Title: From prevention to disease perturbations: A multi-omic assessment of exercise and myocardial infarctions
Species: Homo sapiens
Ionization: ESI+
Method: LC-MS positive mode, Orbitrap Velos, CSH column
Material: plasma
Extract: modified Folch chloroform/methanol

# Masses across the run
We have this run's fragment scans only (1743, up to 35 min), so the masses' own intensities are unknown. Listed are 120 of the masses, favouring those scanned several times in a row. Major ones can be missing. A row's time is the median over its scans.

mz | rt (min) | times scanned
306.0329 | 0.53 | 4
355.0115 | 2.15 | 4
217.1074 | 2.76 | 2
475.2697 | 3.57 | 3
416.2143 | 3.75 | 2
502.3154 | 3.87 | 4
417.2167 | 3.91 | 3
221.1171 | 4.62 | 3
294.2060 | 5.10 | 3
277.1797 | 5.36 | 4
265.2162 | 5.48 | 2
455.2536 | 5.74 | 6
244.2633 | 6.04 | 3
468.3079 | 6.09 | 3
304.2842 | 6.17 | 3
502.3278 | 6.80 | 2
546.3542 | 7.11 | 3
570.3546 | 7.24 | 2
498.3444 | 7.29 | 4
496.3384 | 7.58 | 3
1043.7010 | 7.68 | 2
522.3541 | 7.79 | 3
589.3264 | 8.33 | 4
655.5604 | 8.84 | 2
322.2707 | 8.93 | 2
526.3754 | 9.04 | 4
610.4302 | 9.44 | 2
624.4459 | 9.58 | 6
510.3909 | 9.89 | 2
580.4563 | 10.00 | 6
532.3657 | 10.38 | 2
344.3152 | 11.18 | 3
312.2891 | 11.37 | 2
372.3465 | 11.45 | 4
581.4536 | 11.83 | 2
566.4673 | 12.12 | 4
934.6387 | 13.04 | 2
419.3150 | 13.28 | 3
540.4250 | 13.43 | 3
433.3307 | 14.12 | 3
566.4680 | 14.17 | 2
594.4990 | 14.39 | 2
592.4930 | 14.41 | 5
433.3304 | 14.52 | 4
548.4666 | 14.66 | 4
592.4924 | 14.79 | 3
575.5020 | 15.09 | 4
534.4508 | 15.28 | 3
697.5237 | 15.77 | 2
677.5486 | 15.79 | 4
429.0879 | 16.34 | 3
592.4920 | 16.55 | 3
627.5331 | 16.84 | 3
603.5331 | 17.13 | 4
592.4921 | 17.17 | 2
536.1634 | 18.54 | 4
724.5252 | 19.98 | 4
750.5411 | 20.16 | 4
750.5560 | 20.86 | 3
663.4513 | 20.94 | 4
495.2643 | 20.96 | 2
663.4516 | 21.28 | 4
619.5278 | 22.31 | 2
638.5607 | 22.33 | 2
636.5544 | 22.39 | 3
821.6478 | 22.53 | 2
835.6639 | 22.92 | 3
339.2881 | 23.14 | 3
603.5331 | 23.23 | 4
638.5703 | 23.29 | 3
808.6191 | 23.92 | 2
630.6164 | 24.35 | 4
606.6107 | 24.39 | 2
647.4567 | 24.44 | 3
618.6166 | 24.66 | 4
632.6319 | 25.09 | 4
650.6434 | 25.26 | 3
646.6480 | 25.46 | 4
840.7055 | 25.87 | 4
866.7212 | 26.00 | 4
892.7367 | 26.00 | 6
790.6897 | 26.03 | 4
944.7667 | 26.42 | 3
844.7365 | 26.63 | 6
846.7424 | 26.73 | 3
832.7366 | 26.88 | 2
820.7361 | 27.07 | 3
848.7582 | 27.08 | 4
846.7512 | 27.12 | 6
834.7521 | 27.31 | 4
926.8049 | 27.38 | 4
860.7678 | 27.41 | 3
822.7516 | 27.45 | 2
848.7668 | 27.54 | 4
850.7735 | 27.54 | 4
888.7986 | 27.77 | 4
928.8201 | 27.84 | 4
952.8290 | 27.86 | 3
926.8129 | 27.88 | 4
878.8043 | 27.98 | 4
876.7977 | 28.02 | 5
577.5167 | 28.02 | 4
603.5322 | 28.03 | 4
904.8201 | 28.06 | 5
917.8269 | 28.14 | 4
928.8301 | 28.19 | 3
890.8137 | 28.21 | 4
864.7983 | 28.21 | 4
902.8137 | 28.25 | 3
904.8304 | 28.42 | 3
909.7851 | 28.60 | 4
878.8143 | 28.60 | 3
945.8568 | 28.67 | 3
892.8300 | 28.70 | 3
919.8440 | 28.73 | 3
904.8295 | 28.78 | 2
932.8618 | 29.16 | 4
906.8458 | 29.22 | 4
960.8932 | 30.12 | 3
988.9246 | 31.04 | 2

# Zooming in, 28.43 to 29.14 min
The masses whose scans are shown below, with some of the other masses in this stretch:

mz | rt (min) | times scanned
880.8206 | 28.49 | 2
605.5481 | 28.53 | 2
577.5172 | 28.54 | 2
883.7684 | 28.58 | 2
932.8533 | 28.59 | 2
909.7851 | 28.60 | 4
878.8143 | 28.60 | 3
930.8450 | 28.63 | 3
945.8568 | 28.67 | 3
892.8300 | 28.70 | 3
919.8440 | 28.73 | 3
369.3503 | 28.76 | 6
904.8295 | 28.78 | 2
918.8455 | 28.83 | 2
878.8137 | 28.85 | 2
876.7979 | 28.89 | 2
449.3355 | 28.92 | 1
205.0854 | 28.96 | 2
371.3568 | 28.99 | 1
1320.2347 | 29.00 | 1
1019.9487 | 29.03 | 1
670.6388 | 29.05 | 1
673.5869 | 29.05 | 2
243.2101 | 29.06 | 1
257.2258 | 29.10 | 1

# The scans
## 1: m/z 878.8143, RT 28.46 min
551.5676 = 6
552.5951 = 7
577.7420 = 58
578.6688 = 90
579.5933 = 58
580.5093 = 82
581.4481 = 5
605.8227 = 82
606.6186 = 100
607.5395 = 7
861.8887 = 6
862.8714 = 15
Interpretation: Best ion formula, uncertain: C55H108NO6+.

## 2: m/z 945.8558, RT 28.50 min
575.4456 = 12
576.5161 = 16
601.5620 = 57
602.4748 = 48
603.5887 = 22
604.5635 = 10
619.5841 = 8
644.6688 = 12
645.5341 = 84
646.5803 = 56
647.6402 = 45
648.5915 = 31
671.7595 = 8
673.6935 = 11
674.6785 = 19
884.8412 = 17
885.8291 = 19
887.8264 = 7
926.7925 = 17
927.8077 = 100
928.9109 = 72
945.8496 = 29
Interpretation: Best ion formula, uncertain: C59H113N2O6+. Another ion of the same compound would help confirm this.

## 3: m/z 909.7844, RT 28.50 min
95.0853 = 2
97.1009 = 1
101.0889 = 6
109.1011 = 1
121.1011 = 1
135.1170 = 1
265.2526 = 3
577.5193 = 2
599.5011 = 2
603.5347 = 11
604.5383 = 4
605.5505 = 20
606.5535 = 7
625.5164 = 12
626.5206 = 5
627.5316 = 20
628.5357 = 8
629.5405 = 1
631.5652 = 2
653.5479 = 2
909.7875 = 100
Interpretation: C57H106NaO6+; most likely C57H106O6 as [M+Na]+. No structure assigned. Confidence 0.96. Likely class: Glycerolipids.
Peak formulas, by exact mass: 909.7875: precursor | 653.5479: C41H74NaO4+ | 627.5316: C39H72NaO4+ | 625.5164: C39H70NaO4+ | 605.5505: C39H73O4+ | 603.5347: C39H71O4+ | 577.5193: C37H69O4+ | 265.2526: C18H33O+ | 135.1170: C10H15+ | 121.1011: C9H13+ | 109.1011: C8H13+ | 97.1009: C7H13+ | 95.0853: C7H11+

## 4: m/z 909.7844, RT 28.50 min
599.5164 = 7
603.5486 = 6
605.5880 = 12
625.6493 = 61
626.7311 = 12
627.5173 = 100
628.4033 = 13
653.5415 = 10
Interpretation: Composition C57H106NaO6+; not identified further. This scan alone may not settle the call.

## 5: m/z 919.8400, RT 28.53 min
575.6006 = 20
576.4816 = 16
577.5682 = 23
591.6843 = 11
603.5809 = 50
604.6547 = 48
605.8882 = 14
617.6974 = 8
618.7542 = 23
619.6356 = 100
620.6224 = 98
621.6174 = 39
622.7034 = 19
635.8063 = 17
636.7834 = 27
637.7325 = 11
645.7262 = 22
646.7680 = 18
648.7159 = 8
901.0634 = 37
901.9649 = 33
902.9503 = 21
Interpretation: Best ion formula, uncertain: C57H111N2O6+. This scan alone may not settle the call.

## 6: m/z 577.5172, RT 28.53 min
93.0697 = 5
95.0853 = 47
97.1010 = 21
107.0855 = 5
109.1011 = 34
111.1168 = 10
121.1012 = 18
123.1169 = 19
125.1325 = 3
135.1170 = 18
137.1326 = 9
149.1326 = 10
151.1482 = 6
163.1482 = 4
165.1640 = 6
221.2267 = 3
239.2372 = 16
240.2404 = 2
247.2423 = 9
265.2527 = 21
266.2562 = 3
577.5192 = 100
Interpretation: Composition C37H69O4+; not identified further. Confidence 1.00. Likely class: Glycerolipids.
Peak formulas, by exact mass: 577.5192: precursor | 265.2527: C18H33O+ | 247.2423: C18H31+ | 239.2372: C16H31O+ | 221.2267: C16H29+ | 165.1640: C12H21+ | 163.1482: C12H19+ | 151.1482: C11H19+ | 149.1326: C11H17+ | 137.1326: C10H17+ | 135.1170: C10H15+ | 125.1325: C9H17+ | 123.1169: C9H15+ | 121.1012: C9H13+ | 111.1168: C8H15+ | 109.1011: C8H13+ | 107.0855: C8H11+ | 97.1010: C7H13+ | 95.0853: C7H11+ | 93.0697: C7H9+

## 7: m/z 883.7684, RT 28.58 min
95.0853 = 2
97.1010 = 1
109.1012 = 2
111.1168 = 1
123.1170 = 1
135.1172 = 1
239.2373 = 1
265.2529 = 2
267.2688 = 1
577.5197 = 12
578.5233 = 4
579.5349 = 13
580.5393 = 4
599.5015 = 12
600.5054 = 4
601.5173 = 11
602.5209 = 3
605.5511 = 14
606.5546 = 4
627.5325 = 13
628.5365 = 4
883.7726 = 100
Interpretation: C55H104NaO6+; most likely C55H104O6 as [M+Na]+. No structure assigned. Confidence 0.99. Likely class: Glycerolipids.
Peak formulas, by exact mass: 883.7726: precursor | 627.5325: C39H72NaO4+ | 605.5511: C39H73O4+ | 599.5015: C37H68NaO4+ | 579.5349: C37H71O4+ | 577.5197: C37H69O4+ | 267.2688: C18H35O+ | 265.2529: C18H33O+ | 239.2373: C16H31O+ | 135.1172: C10H15+ | 123.1170: C9H15+ | 111.1168: C8H15+ | 109.1012: C8H13+ | 97.1010: C7H13+ | 95.0853: C7H11+

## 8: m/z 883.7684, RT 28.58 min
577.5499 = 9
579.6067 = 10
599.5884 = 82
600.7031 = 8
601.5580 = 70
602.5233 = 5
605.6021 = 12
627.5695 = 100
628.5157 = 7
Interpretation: Composition C55H104NaO6+; not identified further. This scan alone may not settle the call.

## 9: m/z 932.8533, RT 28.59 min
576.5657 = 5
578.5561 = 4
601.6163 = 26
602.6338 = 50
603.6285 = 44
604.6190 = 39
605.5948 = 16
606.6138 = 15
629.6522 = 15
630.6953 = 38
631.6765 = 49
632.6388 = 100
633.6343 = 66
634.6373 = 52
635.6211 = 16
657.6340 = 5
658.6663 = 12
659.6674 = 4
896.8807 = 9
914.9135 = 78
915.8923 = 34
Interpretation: Best ion formula, uncertain: C59H112NO6+. What was isolated is the M+2 isotope of that ion.

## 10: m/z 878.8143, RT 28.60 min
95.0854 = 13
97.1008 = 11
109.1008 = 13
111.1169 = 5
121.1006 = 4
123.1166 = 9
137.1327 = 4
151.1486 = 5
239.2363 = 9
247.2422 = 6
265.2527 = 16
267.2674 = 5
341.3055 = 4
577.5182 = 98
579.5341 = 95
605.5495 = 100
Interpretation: Appears at about the same time as scan 7, and together they fit one molecule, C55H104O6, as [M+Na]+ there and [M+NH4]+ here. Level 3: TG 52:1 | C55H104O6 | [M+NH4]+.
Peak formulas, by exact mass: 605.5495: C39H73O4+ | 579.5341: C37H71O4+ | 577.5182: C37H69O4+ | 341.3055: C21H41O3+ | 267.2674: C18H35O+ | 265.2527: C18H33O+ | 247.2422: C18H31+ | 239.2363: C16H31O+ | 151.1486: C11H19+ | 137.1327: C10H17+ | 123.1166: C9H15+ | 121.1006: C9H13+ | 111.1169: C8H15+ | 109.1008: C8H13+ | 97.1008: C7H13+ | 95.0854: C7H11+

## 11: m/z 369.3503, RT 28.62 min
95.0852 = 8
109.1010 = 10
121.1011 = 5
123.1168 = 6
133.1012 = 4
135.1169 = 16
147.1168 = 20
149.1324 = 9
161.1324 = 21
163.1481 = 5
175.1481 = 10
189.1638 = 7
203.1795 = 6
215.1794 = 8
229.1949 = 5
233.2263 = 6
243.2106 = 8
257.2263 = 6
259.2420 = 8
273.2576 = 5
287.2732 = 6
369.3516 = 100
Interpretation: Composition C27H45+; not identified further. Confidence 1.00. Likely class: Steroids and steroid derivatives.
Peak formulas, by exact mass: 369.3516: precursor | 287.2732: C21H35+ (C6H10 lost) | 273.2576: C20H33+ (C7H12 lost) | 259.2420: C19H31+ | 257.2263: C19H29+ | 243.2106: C18H27+ | 233.2263: C17H29+ | 229.1949: C17H25+ | 215.1794: C16H23+ | 203.1795: C15H23+ | 189.1638: C14H21+ | 175.1481: C13H19+ | 163.1481: C12H19+ | 161.1324: C12H17+ | 149.1324: C11H17+ | 147.1168: C11H15+ | 135.1169: C10H15+ | 133.1012: C10H13+ | 123.1168: C9H15+ | 121.1011: C9H13+ | 109.1010: C8H13+ | 95.0852: C7H11+

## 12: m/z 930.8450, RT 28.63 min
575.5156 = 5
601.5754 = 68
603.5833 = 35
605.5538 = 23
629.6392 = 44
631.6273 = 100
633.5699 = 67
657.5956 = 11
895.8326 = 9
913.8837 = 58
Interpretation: Best ion formula, uncertain: C59H112NO6+. Confidence 0.81.
Peak formulas, by exact mass: 633.5699: C40H75NO4+• | 601.5754: C37H77O5+

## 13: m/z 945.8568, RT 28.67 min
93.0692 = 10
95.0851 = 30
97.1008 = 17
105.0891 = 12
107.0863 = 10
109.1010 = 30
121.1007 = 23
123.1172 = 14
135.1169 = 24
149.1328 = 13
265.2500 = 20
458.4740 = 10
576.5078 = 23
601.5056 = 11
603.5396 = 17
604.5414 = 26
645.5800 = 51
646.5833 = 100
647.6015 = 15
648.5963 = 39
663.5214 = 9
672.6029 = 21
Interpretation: Best ion formula, uncertain: C59H113N2O6+. Another ion of the same compound would help confirm this. Confidence 0.83.
Peak formulas, by exact mass: 645.5800: C42H77O4+ | 604.5414: C39H72O4+• | 601.5056: C38H67NO4+• | 149.1328: C11H17+ | 135.1169: C10H15+ | 123.1172: C9H15+ | 121.1007: C9H13+ | 109.1010: C8H13+ | 107.0863: C8H11+ | 97.1008: C7H13+ | 95.0851: C7H11+ | 93.0692: C7H9+

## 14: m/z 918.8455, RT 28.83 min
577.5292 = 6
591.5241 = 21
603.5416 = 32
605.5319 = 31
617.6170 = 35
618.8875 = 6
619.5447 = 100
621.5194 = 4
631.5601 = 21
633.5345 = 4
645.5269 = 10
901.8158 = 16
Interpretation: Composition C58H112NO6+; not identified further.

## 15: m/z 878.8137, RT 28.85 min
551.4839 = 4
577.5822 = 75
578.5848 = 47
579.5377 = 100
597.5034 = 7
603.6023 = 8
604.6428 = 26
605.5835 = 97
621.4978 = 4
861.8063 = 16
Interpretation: Composition C55H108NO6+; not identified further. This scan alone may not settle the call.

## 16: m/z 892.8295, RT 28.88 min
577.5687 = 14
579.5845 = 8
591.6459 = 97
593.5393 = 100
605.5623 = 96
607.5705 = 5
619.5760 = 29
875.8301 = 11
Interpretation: Composition C56H110NO6+; not identified further.

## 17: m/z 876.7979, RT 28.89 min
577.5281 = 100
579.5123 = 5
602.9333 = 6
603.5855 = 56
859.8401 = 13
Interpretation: Composition C55H106NO6+; not identified further. This scan alone may not settle the call.

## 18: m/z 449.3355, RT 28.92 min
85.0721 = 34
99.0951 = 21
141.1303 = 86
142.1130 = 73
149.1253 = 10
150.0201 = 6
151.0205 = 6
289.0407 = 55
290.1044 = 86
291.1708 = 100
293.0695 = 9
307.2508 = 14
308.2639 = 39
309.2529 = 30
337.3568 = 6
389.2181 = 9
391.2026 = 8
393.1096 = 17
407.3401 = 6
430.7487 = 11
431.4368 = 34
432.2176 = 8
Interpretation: Best ion formula, uncertain: C26H45N2O4+. This scan alone may not settle the call. Much of the strong signal is not assigned to this ion.

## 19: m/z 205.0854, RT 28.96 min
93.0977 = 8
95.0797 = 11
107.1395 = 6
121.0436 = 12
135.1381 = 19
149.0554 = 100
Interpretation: Composition C12H13O3+; not identified further. This scan alone may not settle the call. Much of the strong signal is not assigned to this ion.

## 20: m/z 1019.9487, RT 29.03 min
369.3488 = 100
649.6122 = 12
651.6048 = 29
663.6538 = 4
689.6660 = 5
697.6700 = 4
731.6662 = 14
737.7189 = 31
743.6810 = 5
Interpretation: Best ion formula, uncertain: C72H123O2+. This scan alone may not settle the call.

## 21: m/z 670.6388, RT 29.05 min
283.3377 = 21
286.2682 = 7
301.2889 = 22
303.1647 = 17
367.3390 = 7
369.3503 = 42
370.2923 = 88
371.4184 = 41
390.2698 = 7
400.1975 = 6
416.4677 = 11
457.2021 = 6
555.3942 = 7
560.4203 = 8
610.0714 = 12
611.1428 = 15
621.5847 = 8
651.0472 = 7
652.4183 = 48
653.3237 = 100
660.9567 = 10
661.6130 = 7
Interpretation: Best ion formula, uncertain: C45H82NO2+. What was isolated is the M+2 isotope of that ion.

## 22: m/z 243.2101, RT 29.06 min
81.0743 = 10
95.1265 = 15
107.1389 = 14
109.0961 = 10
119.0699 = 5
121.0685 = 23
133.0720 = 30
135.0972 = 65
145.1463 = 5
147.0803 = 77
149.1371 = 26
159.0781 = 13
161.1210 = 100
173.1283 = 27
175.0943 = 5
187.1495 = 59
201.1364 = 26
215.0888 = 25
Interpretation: Composition C18H27+; not identified further. This scan alone may not settle the call. Much of the strong signal is not assigned to this ion.

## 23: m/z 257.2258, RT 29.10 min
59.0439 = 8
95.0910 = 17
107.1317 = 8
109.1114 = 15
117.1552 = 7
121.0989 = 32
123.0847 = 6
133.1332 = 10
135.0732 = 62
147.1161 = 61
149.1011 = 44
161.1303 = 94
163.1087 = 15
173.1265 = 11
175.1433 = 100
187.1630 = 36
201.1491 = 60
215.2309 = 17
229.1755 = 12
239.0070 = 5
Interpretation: Composition C19H29+; not identified further. This scan alone may not settle the call. Much of the strong signal is not assigned to this ion.

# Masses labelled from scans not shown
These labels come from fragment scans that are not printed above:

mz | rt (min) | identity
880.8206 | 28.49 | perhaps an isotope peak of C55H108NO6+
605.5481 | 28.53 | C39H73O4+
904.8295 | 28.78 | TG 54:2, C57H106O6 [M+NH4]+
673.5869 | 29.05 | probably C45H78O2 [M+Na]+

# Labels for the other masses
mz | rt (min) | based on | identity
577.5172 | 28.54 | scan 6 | C37H69O4+
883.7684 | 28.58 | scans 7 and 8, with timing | probably [M+Na]+ of the molecule that gives 878.8143 (TG 52:1)
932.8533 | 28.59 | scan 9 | perhaps an isotope peak of C59H112NO6+
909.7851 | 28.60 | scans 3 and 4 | probably C57H106O6 [M+Na]+
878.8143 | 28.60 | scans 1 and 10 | TG 52:1, C55H104O6 [M+NH4]+
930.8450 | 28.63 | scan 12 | tentatively C59H112NO6+
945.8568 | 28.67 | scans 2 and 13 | tentatively C59H113N2O6+
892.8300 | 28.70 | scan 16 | probably C56H110NO6+
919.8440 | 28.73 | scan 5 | tentatively C57H111N2O6+
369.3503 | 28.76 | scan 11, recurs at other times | C27H45+ (perhaps background, or a peak's tail)
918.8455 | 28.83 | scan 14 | probably C58H112NO6+
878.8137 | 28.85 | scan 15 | probably C55H108NO6+
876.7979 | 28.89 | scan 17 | probably C55H106NO6+
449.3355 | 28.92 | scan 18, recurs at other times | tentatively C26H45N2O4+ (the spectrum may be mixed) (perhaps background, or a peak's tail)
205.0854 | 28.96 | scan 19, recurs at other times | probably C12H13O3+ (the spectrum may be mixed) (perhaps background, or a peak's tail)
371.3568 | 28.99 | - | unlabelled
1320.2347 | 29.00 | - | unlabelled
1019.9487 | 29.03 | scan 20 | tentatively C72H123O2+
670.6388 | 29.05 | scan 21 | perhaps an isotope peak of C45H82NO2+
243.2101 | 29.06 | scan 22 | probably C18H27+ (the spectrum may be mixed)
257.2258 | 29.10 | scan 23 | probably C19H29+ (the spectrum may be mixed)

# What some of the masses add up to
- At 28.60 min, 2 masses probably come from one molecule, TG 52:1 (C55H104O6): 878.8143 [M+NH4]+ and 883.7684 [M+Na]+.